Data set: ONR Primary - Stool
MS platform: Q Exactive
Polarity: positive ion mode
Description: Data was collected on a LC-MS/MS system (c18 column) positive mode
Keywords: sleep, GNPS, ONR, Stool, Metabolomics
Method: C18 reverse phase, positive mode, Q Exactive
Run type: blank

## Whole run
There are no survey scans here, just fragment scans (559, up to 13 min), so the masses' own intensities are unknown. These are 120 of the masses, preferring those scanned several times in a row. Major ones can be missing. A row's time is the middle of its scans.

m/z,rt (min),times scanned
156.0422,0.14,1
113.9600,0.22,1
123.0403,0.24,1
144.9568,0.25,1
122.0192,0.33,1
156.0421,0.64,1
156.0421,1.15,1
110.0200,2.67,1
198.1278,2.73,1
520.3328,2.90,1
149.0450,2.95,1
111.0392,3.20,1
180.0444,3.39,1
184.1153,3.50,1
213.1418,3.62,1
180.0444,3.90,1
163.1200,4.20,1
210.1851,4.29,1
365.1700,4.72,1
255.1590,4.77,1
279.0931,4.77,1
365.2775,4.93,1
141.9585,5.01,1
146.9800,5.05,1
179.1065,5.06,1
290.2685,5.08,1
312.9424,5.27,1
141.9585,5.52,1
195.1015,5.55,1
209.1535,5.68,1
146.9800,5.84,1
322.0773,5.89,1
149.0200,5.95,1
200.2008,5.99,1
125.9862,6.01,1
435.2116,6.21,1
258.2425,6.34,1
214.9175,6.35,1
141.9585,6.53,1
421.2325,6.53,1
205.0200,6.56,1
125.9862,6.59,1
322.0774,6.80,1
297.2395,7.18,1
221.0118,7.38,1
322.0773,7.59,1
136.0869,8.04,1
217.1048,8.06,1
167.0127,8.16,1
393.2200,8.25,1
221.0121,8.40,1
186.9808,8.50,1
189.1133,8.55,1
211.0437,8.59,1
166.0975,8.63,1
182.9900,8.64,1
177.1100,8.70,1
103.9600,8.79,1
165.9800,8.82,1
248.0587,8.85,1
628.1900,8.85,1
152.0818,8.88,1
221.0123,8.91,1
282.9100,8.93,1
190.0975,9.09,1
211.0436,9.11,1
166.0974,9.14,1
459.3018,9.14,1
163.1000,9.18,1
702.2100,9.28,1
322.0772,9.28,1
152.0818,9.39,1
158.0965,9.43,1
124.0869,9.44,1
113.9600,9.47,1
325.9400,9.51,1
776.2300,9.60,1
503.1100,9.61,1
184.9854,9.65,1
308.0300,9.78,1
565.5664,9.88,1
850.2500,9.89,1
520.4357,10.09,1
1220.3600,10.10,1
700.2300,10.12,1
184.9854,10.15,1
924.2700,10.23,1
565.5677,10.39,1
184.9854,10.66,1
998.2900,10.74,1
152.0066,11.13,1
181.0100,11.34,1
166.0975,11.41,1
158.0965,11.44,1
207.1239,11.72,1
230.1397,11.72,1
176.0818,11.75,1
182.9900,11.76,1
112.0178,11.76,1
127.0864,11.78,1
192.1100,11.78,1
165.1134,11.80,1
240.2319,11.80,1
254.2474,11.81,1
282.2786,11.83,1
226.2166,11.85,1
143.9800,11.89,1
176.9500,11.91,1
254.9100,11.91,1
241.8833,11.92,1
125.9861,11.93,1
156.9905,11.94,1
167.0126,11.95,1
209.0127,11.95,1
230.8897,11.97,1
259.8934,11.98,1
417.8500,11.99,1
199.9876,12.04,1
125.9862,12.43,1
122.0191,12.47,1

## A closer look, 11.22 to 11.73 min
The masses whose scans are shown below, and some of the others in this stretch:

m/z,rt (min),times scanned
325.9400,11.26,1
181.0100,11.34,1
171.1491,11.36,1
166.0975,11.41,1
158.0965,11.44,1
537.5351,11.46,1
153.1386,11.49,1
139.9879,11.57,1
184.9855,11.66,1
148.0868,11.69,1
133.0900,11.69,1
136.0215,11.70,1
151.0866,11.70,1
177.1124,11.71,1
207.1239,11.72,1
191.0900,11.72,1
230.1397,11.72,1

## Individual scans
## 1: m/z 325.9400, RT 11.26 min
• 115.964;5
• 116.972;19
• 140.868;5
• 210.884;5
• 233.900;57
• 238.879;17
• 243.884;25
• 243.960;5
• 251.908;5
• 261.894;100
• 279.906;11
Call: Likely inorganic or metal-containing ion. Estimated probability 0.80.

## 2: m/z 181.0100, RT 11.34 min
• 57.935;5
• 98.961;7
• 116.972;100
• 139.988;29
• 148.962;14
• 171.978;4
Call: Likely inorganic or metal-containing ion. Estimated probability 0.80.

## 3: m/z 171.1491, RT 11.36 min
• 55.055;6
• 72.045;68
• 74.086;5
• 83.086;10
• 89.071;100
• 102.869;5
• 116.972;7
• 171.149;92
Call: C9H19N2O+; most likely C9H18N2O as [M+H]+. No structure assigned. Estimated probability 0.90.
Peaks: 55.055 C4H7+; 72.045 C3H6NO+; 83.086 C6H11+; 89.071 C3H9N2O+; 171.149 C9H19N2O+ precursor
Structure candidates for C9H18N2O [M+H]+, most likely first: 3-Cyclohexyl-1,1-dimethylurea, CN(C)C(=O)NC1CCCCC1, p=23%; none of these, p=77%

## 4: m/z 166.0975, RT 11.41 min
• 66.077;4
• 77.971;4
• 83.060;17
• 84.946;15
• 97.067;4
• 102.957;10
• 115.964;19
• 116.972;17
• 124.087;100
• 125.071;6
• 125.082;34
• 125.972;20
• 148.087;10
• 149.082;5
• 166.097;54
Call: C8H12N3O+; most likely C8H11N3O as [M+H]+. No structure assigned. Estimated probability 0.74.
Peaks: 83.060 C4H7N2+; 124.087 C6H10N3+; 125.071 C6H9N2O+; 148.087 C8H10N3+; 166.097 C8H12N3O+ precursor
Structure candidates for C8H11N3O [M+H]+, most likely first: 1-(4,6-dimethyl-1,3,5-triazin-2-yl)propan-2-one, CC(=O)Cc1nc(C)nc(C)n1, p=9%; N-(4,6-dimethylpyrimidin-2-yl)acetamide, CC(=O)Nc1nc(C)cc(C)n1, p=5%; none of these, p=86%

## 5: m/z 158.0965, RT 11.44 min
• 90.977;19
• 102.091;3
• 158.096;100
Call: Likely inorganic or metal-containing ion. This scan alone may not settle the call. Estimated probability 0.78.

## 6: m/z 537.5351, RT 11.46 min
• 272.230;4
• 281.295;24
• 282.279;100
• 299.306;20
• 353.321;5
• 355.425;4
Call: Likely N-[2-(hexadecanoylamino)ethyl]hexadecanamide, CCCCCCCCCCCCCCCC(=O)NCCNC(=O)CCCCCCCCCCCCCCC or a close isomer (C34H68N2O2, [M+H]+). Estimated probability 0.72.
Peaks: 281.295 C18H37N2+; 282.279 C18H36NO+; 299.306 C18H39N2O+

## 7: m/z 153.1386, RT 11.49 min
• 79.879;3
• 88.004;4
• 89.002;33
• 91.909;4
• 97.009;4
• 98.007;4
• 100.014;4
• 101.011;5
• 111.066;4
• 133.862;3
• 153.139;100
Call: Best ion formula, uncertain: C9H17N2+. This scan alone may not settle the call.

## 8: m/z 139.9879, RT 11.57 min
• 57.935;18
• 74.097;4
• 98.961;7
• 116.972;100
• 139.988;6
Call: Likely inorganic or metal-containing ion. Estimated probability 0.80.

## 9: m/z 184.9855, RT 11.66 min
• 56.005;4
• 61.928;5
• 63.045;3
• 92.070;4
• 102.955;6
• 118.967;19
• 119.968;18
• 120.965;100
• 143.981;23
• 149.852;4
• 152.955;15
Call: Likely inorganic or metal-containing ion. Estimated probability 0.80.

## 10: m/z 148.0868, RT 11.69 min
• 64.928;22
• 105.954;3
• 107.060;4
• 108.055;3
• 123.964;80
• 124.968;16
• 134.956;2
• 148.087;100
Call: The ion is C8H10N3+. This scan alone may not settle the call. Some main peaks are unassigned, so the spectrum may be mixed.

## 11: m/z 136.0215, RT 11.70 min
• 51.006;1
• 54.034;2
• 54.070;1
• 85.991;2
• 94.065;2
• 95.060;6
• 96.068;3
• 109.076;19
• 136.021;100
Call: No formula scored well. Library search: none.

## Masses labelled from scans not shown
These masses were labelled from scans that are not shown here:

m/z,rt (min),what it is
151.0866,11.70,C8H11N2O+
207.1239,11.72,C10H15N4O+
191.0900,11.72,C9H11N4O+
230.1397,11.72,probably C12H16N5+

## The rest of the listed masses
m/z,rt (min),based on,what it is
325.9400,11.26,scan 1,probably an inorganic or metal-containing ion
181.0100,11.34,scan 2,probably an inorganic or metal-containing ion
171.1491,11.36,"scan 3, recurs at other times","probably C9H18N2O [M+H]+ (perhaps background, or a peak's tail)"
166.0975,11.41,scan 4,probably C8H11N3O [M+H]+
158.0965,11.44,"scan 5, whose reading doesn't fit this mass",no label
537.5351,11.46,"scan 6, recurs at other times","likely N-[2-(hexadecanoylamino)ethyl]hexadecanamide or an isomer, C34H68N2O2 [M+H]+, usually a lab contaminant (perhaps background, or a peak's tail)"
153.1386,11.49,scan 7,tentatively C9H17N2+
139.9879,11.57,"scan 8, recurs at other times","probably an inorganic or metal-containing ion (perhaps background, or a peak's tail)"
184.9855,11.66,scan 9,probably an inorganic or metal-containing ion
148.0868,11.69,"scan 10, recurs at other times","probably C8H10N3+ (the spectrum may be mixed) (perhaps background, or a peak's tail)"
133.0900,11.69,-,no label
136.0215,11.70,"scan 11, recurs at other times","no label (perhaps background, or a peak's tail)"
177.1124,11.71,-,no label